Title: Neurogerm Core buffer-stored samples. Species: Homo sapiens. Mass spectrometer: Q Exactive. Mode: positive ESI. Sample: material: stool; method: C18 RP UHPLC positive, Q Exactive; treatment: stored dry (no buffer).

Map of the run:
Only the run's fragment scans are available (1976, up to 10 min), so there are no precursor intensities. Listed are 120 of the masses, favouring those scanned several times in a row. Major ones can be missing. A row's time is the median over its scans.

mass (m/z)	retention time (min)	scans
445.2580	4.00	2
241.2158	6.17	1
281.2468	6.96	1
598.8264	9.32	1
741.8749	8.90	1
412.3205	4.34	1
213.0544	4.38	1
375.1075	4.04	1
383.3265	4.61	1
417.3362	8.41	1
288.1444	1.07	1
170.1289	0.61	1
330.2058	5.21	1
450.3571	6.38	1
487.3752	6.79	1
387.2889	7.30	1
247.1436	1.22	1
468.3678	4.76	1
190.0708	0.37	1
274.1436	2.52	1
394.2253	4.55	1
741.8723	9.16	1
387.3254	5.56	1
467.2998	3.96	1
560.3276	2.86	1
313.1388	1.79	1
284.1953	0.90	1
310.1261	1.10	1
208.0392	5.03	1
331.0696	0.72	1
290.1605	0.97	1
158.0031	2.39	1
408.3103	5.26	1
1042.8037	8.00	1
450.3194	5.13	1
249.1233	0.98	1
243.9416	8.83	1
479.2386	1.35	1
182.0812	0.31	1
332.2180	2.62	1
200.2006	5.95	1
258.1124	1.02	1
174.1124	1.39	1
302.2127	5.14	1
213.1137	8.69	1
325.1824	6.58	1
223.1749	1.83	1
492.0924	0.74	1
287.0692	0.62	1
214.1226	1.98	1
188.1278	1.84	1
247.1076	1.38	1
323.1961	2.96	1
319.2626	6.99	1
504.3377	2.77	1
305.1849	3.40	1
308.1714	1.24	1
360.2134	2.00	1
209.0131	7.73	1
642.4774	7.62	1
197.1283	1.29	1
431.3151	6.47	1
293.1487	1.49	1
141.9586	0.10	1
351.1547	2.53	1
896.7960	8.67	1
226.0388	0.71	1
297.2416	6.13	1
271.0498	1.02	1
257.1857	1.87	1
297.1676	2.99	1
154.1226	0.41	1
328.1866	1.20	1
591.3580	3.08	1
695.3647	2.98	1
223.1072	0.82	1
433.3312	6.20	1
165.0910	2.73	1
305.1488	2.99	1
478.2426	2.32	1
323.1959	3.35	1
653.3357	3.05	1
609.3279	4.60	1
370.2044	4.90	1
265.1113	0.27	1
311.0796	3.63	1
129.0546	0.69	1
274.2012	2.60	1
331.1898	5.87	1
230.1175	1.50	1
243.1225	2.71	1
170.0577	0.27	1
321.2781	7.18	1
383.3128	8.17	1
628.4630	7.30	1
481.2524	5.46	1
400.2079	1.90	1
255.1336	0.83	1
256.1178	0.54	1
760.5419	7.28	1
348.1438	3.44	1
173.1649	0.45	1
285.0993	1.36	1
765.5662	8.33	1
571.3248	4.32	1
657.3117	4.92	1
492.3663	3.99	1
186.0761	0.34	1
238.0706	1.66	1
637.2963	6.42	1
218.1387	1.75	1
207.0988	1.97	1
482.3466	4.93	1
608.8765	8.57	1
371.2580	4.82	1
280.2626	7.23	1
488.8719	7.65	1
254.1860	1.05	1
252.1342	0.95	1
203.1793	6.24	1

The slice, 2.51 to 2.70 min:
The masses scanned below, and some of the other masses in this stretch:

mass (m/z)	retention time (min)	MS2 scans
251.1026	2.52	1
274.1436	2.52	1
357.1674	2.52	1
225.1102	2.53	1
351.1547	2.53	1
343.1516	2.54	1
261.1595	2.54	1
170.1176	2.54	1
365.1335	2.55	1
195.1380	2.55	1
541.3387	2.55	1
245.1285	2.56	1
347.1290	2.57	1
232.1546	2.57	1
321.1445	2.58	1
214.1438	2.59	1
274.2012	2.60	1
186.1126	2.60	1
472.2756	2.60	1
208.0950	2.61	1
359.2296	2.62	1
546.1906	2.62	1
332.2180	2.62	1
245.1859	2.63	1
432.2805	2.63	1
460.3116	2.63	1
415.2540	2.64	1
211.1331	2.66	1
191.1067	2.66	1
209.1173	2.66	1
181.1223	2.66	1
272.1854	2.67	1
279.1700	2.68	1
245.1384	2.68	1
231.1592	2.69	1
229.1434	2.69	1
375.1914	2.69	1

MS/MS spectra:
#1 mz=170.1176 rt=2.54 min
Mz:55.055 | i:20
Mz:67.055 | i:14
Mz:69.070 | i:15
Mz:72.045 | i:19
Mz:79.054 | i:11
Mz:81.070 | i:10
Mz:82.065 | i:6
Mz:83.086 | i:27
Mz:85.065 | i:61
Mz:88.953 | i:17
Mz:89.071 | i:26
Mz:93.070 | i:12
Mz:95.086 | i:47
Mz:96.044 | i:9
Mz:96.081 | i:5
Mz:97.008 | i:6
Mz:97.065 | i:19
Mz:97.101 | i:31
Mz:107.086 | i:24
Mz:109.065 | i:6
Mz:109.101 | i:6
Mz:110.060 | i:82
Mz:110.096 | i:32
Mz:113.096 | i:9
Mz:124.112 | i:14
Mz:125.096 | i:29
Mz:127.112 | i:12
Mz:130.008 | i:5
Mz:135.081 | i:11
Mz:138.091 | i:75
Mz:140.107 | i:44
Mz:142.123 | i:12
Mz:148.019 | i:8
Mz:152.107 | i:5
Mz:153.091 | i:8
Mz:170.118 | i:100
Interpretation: Composition C9H16NO2+; not identified further.
Fragment ions:
  55.055 C4H7+
  67.055 C5H7+
  69.070 C5H9+
  72.045 C3H6NO+ (C6H10O lost)
  79.054 C6H7+ (C3H9NO2 lost)
  81.070 C6H9+ (C3H7NO2 lost)
  82.065 C5H8N+ (C4H8O2 lost)
  83.086 C6H11+ (C3H5NO2 lost)
  85.065 C5H9O+ (C4H7NO lost)
  93.070 C7H9+ (C2H7NO2 lost)
  95.086 C7H11+ (C2H5NO2 lost)
  96.044 C5H6NO+ (C4H10O lost)
  96.081 C6H10N+ (C3H6O2 lost)
  97.065 C6H9O+ (C3H7NO lost)
  97.101 C7H13+ (C2H3NO2 lost)
  107.086 C8H11+ (CH5NO2 lost)
  109.065 C7H9O+ (C2H7NO lost)
  109.101 C8H13+ (CH3NO2 lost)
  110.060 C6H8NO+ (C3H8O lost)
  110.096 C7H12N+ (C2H4O2 lost)
  113.096 C7H13O+ (C2H3NO lost)
  124.112 C8H14N+ (CH2O2 lost)
  125.096 C8H13O+ (CH3NO lost)
  127.112 C8H15O+ (HNCO lost)
  135.081 C9H11O+ (H2O + NH3 lost)
  138.091 C8H12NO+ (CH4O lost)
  140.107 C8H14NO+ (CH2O lost)
  142.123 C8H16NO+ (CO lost)
  152.107 C9H14NO+ (H2O lost)
  153.091 C9H13O2+ (NH3 lost)
  170.118 C9H16NO2+ (precursor)

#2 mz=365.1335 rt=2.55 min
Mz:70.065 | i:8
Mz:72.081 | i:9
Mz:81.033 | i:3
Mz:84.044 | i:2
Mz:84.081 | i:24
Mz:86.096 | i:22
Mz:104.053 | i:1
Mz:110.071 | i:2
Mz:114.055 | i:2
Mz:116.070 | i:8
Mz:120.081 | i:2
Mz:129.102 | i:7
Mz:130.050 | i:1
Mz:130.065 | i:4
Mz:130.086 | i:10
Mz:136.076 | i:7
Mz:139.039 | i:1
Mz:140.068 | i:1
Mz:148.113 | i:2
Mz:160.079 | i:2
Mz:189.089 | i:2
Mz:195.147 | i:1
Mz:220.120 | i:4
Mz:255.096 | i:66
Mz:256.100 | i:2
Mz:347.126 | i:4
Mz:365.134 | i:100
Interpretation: Formula candidates: C17H21N2O7+ 0.82. If right, neutral C17H20N2O7, [M+H]+. If C17H21N2O7+: fragment formulas: 255.096 C11H15N2O5+, 136.076 C8H10NO+, 130.086 C6H12NO2+, 130.065 C9H8N+, 129.102 C6H13N2O+, 116.070 C5H10NO2+, 86.096 C5H12N+, 84.081 C5H10N+, 72.081 C4H10N+, 70.065 C4H8N+.

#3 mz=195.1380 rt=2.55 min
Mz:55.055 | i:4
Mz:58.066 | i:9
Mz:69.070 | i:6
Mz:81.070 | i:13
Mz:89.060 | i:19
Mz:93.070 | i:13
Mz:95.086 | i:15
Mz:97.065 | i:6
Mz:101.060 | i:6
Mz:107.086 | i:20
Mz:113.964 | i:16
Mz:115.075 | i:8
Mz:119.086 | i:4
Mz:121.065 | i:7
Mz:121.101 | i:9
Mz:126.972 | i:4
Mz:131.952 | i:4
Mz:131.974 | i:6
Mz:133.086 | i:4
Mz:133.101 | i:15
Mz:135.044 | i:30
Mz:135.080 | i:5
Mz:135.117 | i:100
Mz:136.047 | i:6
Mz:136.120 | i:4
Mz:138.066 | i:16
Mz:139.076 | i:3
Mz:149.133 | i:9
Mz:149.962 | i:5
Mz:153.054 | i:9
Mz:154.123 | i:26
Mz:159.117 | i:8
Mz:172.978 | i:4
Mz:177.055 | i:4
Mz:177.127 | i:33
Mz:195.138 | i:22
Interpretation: Likely formula C12H18O2 ([M+H]+, ion C12H19O2+). Likely class: Lactones.
Fragment ions:
  69.070 C5H9+
  81.070 C6H9+
  93.070 C7H9+
  95.086 C7H11+
  97.065 C6H9O+ (C6H10O lost)
  101.060 C5H9O2+ (C7H10 lost)
  107.086 C8H11+ (C4H8O2 lost)
  115.075 C6H11O2+ (C6H8 lost)
  121.065 C8H9O+ (C4H10O lost)
  121.101 C9H13+ (C3H6O2 lost)
  133.101 C10H13+ (C2H6O2 lost)
  135.080 C9H11O+ (C3H8O lost)
  135.117 C10H15+ (C2H4O2 lost)
  149.133 C11H17+ (CH2O2 lost)
  159.117 C12H15+ (2 H2O lost)
  177.127 C12H17O+ (H2O lost)
  195.138 C12H19O2+ (precursor)

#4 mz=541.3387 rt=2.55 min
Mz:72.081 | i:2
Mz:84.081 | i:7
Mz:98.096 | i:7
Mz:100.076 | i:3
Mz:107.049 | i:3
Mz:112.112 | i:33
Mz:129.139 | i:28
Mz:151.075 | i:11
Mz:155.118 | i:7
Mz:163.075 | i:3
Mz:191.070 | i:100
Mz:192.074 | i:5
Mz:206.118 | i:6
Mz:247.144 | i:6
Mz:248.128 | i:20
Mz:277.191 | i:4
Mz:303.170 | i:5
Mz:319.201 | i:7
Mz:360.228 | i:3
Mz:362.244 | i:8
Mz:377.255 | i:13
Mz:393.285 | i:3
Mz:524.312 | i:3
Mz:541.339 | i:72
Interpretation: Likely formula C30H44N4O5 ([M+H]+, ion C30H45N4O5+).
Fragment ions:
  84.081 C5H10N+
  98.096 C6H12N+
  112.112 C7H14N+
  129.139 C7H17N2+
  151.075 C9H11O2+
  155.118 C8H15N2O+
  191.070 C11H11O3+
  206.118 C12H16NO2+
  247.144 C14H19N2O2+
  248.128 C14H18NO3+
  303.170 C17H23N2O3+
  319.201 C18H27N2O3+
  362.244 C20H32N3O3+
  377.255 C20H33N4O3+
  541.339 C30H45N4O5+ (precursor)

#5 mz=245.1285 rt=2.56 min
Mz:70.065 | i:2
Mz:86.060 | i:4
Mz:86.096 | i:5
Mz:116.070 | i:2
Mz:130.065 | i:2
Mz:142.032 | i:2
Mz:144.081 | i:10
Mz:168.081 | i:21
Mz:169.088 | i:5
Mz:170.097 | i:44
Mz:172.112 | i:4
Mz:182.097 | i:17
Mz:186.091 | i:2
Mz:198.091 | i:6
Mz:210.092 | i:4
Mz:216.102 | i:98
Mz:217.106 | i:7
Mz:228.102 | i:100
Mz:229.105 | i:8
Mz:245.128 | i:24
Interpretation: Likely formula C14H16N2O2 ([M+H]+, ion C14H17N2O2+).
Fragment ions:
  86.096 C5H12N+
  144.081 C10H10N+
  168.081 C12H10N+ (C2H7NO2 lost)
  170.097 C12H12N+ (C2H5NO2 lost)
  182.097 C13H12N+ (CH5NO2 lost)
  198.091 C13H12NO+ (CH5NO lost)
  210.092 C14H12NO+ (H2O + NH3 lost)
  216.102 C13H14NO2+ (CH3N lost)
  228.102 C14H14NO2+ (NH3 lost)
  245.128 C14H17N2O2+ (precursor)
Ranked candidates for C14H16N2O2 [M+H]+:
  CCC1NC(C(=O)O)Cc2c1[nH]c1ccccc21 (19%)
  CC1(C)NC(C(=O)O)Cc2c1[nH]c1ccccc21 (6%)
  CCC1c2c([nH]c3ccccc23)CNC1C(=O)O (5%)
  O=C(O)CCC1NCCc2c1[nH]c1ccccc21 (4%)
  none of these (66%)

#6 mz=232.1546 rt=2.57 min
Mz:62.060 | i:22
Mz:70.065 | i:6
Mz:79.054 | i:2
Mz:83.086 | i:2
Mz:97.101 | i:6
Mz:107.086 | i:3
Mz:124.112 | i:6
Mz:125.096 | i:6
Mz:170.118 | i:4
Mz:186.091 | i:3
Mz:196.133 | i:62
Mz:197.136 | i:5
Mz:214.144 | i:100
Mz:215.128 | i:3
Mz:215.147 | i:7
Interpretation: Composition C11H22NO4+; not identified further. Likely class: Hydroxy acids and derivatives.
Fragment ions:
  62.060 C2H8NO+
  70.065 C4H8N+
  97.101 C7H13+
  124.112 C8H14N+
  125.096 C8H13O+
  196.133 C11H18NO2+ (2 H2O lost)
  214.144 C11H20NO3+ (H2O lost)

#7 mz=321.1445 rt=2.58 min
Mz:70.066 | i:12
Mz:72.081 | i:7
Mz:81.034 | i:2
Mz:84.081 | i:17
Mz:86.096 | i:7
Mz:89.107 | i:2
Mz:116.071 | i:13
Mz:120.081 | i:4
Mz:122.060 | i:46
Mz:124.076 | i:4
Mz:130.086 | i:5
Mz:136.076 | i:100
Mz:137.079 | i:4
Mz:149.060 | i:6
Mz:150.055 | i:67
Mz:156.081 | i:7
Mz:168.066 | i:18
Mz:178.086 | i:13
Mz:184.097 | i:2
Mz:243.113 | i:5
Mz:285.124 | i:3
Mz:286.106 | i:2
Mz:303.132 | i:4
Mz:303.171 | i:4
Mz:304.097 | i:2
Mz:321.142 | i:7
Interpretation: Ion formula probably C16H21N2O5+.
Fragment ions:
  70.066 C4H8N+
  72.081 C4H10N+
  84.081 C5H10N+
  86.096 C5H12N+
  116.071 C5H10NO2+
  120.081 C8H10N+
  122.060 C7H8NO+
  130.086 C6H12NO2+
  136.076 C8H10NO+
  149.060 C9H9O2+
  150.055 C8H8NO2+
  156.081 C11H10N+
  168.066 C8H10NO3+
  178.086 C10H12NO2+
  243.113 C14H15N2O2+ (C2H6O3 lost)
  321.142 C16H21N2O5+ (precursor)
Ranked candidates for C16H20N2O5 [M+H]+:
  CC1=C(O)C(=CO)C(CO)=CN1Cc1cnc(C)c(O)c1CO (7%)
  Cc1ncc(Cc2nc(C)c(O)c(CO)c2CO)c(CO)c1O (4%)
  Cc1ncc(CO)c(Cc2nc(C)c(O)c(CO)c2CO)c1O (4%)
  CC1=C(O)C(=CO)C(CO)=CN1Cc1c(CO)cnc(C)c1O (3%)
  none of these (82%)

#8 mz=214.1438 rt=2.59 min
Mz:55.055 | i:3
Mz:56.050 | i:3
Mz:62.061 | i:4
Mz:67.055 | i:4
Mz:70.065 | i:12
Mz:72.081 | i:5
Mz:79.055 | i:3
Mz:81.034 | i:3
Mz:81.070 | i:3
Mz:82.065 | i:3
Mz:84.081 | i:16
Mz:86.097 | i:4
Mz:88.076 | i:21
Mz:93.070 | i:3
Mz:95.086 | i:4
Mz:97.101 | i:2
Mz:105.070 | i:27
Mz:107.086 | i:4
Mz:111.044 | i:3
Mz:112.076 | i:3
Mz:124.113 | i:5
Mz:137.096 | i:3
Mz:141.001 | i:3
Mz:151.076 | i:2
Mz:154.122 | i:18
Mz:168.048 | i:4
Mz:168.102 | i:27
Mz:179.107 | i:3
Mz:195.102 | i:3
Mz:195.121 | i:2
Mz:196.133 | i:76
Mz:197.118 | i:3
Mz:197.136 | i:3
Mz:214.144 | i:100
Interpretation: Composition C11H20NO3+; not identified further.
Fragment ions:
  67.055 C5H7+
  79.055 C6H7+
  81.034 C5H5O+
  81.070 C6H9+
  93.070 C7H9+
  95.086 C7H11+
  105.070 C8H9+
  107.086 C8H11+
  154.122 C9H16NO+ (C2H4O2 lost)
  168.102 C9H14NO2+ (C2H6O lost)
  196.133 C11H18NO2+ (H2O lost)
  214.144 C11H20NO3+ (precursor)

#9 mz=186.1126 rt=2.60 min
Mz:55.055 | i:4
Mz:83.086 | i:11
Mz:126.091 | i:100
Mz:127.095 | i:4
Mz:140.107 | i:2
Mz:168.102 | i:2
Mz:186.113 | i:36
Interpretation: Composition C9H16NO3+; not identified further.
Fragment ions:
  83.086 C6H11+
  126.091 C7H12NO+ (C2H4O2 lost)
  186.113 C9H16NO3+ (precursor)

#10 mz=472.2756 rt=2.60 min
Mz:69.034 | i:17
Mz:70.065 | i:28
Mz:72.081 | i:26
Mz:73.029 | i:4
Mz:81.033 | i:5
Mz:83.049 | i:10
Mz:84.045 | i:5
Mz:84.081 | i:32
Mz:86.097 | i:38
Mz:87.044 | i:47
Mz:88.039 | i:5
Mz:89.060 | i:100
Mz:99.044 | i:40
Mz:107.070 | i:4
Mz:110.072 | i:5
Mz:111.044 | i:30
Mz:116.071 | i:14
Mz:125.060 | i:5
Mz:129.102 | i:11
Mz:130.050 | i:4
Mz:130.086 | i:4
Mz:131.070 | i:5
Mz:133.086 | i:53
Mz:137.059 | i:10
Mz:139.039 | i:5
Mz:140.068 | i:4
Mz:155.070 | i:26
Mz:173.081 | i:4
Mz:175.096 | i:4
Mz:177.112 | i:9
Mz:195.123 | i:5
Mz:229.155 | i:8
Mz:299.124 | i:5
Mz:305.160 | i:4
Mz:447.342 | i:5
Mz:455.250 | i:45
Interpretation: Composition C20H42NO11+; not identified further.
Fragment ions:
  69.034 C4H5O+
  81.033 C5H5O+
  83.049 C5H7O+
  87.044 C4H7O2+
  89.060 C4H9O2+
  99.044 C5H7O2+
  111.044 C6H7O2+
  125.060 C7H9O2+
  131.070 C6H11O3+
  133.086 C6H13O3+
  137.059 C8H9O2+
  139.039 C7H7O3+
  155.070 C8H11O3+
  173.081 C8H13O4+
  177.112 C8H17O4+
  195.123 C8H19O5+
  455.250 C20H39O11+ (NH3 lost)

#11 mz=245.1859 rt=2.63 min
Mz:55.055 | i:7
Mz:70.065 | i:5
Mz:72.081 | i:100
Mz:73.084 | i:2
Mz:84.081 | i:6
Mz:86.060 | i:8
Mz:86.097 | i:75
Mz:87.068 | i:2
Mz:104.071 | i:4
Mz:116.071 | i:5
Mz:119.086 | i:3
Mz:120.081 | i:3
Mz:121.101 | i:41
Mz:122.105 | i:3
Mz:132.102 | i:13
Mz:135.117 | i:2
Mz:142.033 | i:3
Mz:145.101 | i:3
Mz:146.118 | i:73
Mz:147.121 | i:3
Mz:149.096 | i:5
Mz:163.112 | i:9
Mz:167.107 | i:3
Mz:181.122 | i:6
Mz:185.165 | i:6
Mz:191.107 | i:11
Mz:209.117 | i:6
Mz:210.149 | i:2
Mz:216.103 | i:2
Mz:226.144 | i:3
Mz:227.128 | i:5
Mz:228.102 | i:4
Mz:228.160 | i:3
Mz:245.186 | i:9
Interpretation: Likely formula C12H24N2O3 ([M+H]+, ion C12H25N2O3+). Likely class: Carboxylic acids and derivatives.
Fragment ions:
  55.055 C4H7+
  70.065 C4H8N+
  72.081 C4H10N+
  84.081 C5H10N+
  86.060 C4H8NO+
  86.097 C5H12N+
  116.071 C5H10NO2+
  121.101 C9H13+
  132.102 C6H14NO2+
  146.118 C7H16NO2+ (C5H9NO lost)
  149.096 C10H13O+
  163.112 C11H15O+
  181.122 C11H17O2+
  185.165 C10H21N2O+ (C2H4O2 lost)
  245.186 C12H25N2O3+ (precursor)
Ranked candidates for C12H24N2O3 [M+H]+:
  COC(=O)C(CC(C)C)NC(=O)C(N)C(C)C (11%)
  none of these (89%)

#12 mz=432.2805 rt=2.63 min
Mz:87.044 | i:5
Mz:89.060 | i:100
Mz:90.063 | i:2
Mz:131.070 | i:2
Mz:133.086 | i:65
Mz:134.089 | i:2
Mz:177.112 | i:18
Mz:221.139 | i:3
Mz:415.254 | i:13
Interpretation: Likely Nonaethylene glycol, OCCOCCOCCOCCOCCOCCOCCOCCOCCO (C18H38O10, [M+NH4]+). Likely class: Organooxygen compounds.
Fragment ions:
  87.044 C4H7O2+
  89.060 C4H9O2+ from *CCOCCO
  133.086 C6H13O3+ from *CCOCCOCCO
  177.112 C8H17O4+ from *CCOCCOCCOCCO
  415.254 C18H39O10+ (NH3 lost)
Ranked candidates for C18H38O10 [M+NH4]+:
  Nonaethylene glycol, OCCOCCOCCOCCOCCOCCOCCOCCOCCO (88%)
  none of these (12%)

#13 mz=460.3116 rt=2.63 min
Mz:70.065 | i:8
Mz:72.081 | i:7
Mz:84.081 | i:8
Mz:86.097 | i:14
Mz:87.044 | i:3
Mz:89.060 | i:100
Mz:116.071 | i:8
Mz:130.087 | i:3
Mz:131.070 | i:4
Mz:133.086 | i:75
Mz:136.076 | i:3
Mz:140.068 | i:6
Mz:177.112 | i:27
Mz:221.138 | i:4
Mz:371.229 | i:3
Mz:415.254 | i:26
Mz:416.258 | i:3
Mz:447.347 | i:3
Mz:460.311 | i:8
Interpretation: [M+NH4]+ of C20H42O10; best candidate, uncertain: PEG-10EO, CCOCCOCCOCCOCCOCCOCCOCCOCCOCCO. Likely class: Organooxygen compounds.
Fragment ions:
  89.060 C4H9O2+
  133.086 C6H13O3+
  177.112 C8H17O4+
  415.254 C18H39O10+ (C2H7N lost)
  460.311 C20H46NO10+ (precursor)
Ranked candidates for C20H42O10 [M+NH4]+:
  PEG-10EO, CCOCCOCCOCCOCCOCCOCCOCCOCCOCCO (53%)
  none of these (47%)

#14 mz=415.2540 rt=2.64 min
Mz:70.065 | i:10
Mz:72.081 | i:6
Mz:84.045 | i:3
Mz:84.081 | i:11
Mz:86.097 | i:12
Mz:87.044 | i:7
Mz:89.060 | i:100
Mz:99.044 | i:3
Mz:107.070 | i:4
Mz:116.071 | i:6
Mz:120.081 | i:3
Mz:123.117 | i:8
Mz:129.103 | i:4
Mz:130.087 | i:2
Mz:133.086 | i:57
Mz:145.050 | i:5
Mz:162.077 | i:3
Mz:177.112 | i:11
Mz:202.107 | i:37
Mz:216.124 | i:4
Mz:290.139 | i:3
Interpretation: Elutes with scan 12, and together they fit one molecule, C18H38O10, as [M+NH4]+ there and [M+H]+ here. Without that clue: Formula candidates: C19H35N4O6+ 0.11. Low-mass fragments fit 133.086 C6H13O3+, 123.117 C9H15+, 116.071 C5H10NO2+, 89.060 C4H9O2+, 87.044 C4H7O2+, 86.097 C5H12N+, 84.081 C5H10N+, 72.081 C4H10N+, 70.065 C4H8N+.

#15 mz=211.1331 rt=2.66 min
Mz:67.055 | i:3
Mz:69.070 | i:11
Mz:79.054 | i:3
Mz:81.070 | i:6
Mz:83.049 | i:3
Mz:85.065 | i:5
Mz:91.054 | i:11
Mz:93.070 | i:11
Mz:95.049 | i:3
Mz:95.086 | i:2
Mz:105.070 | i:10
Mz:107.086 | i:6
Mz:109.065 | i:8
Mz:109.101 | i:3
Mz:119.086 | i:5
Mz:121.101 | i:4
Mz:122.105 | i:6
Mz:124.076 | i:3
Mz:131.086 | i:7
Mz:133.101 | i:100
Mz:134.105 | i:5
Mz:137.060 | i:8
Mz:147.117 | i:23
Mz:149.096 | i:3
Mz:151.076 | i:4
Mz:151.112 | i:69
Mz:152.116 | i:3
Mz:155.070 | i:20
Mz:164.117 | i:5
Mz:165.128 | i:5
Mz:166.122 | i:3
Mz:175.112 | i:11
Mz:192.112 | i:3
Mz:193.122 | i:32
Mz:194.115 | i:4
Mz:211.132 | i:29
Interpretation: Level 2: Jasmonic acid | C12H18O3 | [M+H]+ | CCC=CCC1C(=O)CCC1CC(=O)O A positional isomer or stereoisomer could give the same spectrum. Belongs to Fatty Acyls.
Fragment ions:
  67.055 C5H7+
  69.070 C5H9+ from *CC=CCC
  79.054 C6H7+
  81.070 C6H9+
  83.049 C5H7O+
  85.065 C5H9O+
  91.054 C7H7+
  93.070 C7H9+
  95.049 C6H7O+
  95.086 C7H11+
  105.070 C8H9+
  107.086 C8H11+
  109.065 C7H9O+
  109.101 C8H13+
  119.086 C9H11+ (C3H8O3 lost)
  121.101 C9H13+ (C3H6O3 lost)
  131.086 C10H11+
  133.101 C10H13+ (C2H6O3 lost)
  137.060 C8H9O2+ (C4H10O lost)
  147.117 C11H15+ (CH2O2 + H2O lost)
  149.096 C10H13O+ (C2H6O2 lost)
  151.076 C9H11O2+ (C3H8O lost)
  151.112 C10H15O+ from *C1CCC(=O)C1CC=CCC
  155.070 C8H11O3+ from *CC1C(=O)CCC1CC(=O)O
  165.128 C11H17O+ (CH2O2 lost)
  175.112 C12H15O+ (2 H2O lost)
  193.122 C12H17O2+ (H2O lost)
  211.132 C12H19O3+ (precursor)

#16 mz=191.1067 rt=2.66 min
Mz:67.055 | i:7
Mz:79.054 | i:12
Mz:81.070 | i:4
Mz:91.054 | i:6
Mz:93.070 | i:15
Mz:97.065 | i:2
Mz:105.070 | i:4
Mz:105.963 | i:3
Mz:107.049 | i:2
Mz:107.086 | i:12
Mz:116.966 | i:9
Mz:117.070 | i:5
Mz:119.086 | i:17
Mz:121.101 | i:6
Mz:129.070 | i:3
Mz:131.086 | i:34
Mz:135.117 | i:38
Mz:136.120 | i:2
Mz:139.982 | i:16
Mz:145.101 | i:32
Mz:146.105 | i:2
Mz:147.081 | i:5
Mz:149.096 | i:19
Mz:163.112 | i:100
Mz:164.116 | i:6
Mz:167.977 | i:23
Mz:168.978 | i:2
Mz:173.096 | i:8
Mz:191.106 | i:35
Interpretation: Composition C12H15O2+; not identified further.
Fragment ions:
  67.055 C5H7+
  79.054 C6H7+
  81.070 C6H9+
  91.054 C7H7+
  93.070 C7H9+ (C5H6O2 lost)
  107.086 C8H11+ (C4H4O2 lost)
  117.070 C9H9+ (C3H6O2 lost)
  119.086 C9H11+ (C3H4O2 lost)
  121.101 C9H13+ (C3H2O2 lost)
  131.086 C10H11+ (C2H4O2 lost)
  135.117 C10H15+ (C2O2 lost)
  145.101 C11H13+ (CH2O2 lost)
  147.081 C10H11O+ (C2H4O lost)
  149.096 C10H13O+ (C2H2O lost)
  163.112 C11H15O+ (CO lost)
  173.096 C12H13O+ (H2O lost)
  191.106 C12H15O2+ (precursor)

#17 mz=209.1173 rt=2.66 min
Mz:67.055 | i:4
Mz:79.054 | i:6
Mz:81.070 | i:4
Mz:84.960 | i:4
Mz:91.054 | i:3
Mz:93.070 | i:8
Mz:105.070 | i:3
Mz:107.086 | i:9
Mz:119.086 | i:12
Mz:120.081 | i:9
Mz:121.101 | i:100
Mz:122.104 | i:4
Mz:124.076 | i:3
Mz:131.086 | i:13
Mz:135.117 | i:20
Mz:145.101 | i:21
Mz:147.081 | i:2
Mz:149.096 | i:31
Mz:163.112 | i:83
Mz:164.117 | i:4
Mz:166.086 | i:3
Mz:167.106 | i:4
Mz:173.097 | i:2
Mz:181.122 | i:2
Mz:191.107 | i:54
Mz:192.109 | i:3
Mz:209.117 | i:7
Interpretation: Composition C12H17O3+; not identified further.
Fragment ions:
  79.054 C6H7+
  93.070 C7H9+
  107.086 C8H11+
  119.086 C9H11+ (C3H6O3 lost)
  121.101 C9H13+ (C3H4O3 lost)
  131.086 C10H11+ (C2H6O3 lost)
  135.117 C10H15+ (C2H2O3 lost)
  145.101 C11H13+ (CH2O2 + H2O lost)
  149.096 C10H13O+ (C2H4O2 lost)
  163.112 C11H15O+ (CH2O2 lost)
  167.106 C10H15O2+ (C2H2O lost)
  191.107 C12H15O2+ (H2O lost)
  209.117 C12H17O3+ (precursor)

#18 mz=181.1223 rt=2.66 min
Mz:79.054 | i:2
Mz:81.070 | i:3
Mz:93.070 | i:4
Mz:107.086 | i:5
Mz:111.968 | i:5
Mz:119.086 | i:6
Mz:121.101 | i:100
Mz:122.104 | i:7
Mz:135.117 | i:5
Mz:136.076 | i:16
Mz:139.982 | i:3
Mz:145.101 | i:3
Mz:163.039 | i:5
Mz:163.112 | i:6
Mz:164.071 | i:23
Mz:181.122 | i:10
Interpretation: Likely formula C11H16O2 ([M+H]+, ion C11H17O2+).
Fragment ions:
  93.070 C7H9+ (C4H8O2 lost)
  107.086 C8H11+ (C3H6O2 lost)
  119.086 C9H11+ (C2H6O2 lost)
  121.101 C9H13+ (C2H4O2 lost)
  135.117 C10H15+ (CH2O2 lost)
  163.112 C11H15O+ (H2O lost)
  181.122 C11H17O2+ (precursor)

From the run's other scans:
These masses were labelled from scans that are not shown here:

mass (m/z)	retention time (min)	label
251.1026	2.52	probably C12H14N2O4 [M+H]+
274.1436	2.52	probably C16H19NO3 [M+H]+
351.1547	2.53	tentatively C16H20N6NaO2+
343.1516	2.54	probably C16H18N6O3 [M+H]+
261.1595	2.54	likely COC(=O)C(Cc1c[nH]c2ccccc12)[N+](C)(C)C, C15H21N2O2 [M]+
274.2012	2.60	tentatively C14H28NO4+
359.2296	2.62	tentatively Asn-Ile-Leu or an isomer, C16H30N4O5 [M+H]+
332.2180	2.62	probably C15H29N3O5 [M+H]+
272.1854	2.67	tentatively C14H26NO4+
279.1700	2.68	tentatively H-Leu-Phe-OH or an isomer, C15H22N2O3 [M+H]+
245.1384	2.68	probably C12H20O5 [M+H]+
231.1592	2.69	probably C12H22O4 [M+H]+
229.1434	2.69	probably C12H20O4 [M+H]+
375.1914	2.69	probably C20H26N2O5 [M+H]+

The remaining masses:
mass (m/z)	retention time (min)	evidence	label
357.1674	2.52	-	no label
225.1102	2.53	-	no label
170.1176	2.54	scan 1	C9H16NO2+
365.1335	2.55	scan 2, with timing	probably [M+Na]+ of the molecule that gives 343.1516 (C16H18N6O3)
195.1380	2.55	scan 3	probably C12H18O2 [M+H]+
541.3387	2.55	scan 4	probably C30H44N4O5 [M+H]+
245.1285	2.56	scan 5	probably C14H16N2O2 [M+H]+
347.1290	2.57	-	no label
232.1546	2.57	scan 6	C11H22NO4+
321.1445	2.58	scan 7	tentatively C16H21N2O5+
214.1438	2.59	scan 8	C11H20NO3+
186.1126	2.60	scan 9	C9H16NO3+
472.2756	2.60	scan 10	C20H42NO11+, in a PEG-type series, so probably a contaminant
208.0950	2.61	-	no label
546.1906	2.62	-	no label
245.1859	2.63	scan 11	probably C12H24N2O3 [M+H]+
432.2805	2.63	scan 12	likely Nonaethylene glycol, C18H38O10 [M+NH4]+, usually a lab contaminant
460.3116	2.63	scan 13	tentatively PEG-10EO, C20H42O10 [M+NH4]+, usually a lab contaminant
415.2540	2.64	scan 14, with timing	probably [M+H]+ of the molecule that gives 432.2805 (likely Nonaethylene glycol), usually a lab contaminant
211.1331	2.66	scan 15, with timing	putatively Jasmonic acid, C12H18O3 [M+H]+, though it may just be [M+H-H2O]+ of the molecule that gives 229.1434 (C12H20O4)
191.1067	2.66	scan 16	C12H15O2+
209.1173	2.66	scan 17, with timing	probably [M+H-2H2O]+ of the molecule that gives 245.1384 (C12H20O5)
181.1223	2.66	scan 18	probably C11H16O2 [M+H]+

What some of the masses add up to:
- At 2.54 min, 2 masses probably come from one molecule, C16H18N6O3: 343.1516 [M+H]+ and 365.1335 [M+Na]+.
- At 2.63 min, 2 masses probably come from one molecule, likely Nonaethylene glycol (C18H38O10), usually a lab contaminant: 432.2805 [M+NH4]+ and 415.2540 [M+H]+.
- At 2.68 min, 2 masses probably come from one molecule, C12H20O5: 245.1384 [M+H]+ and 209.1173 [M+H-2H2O]+.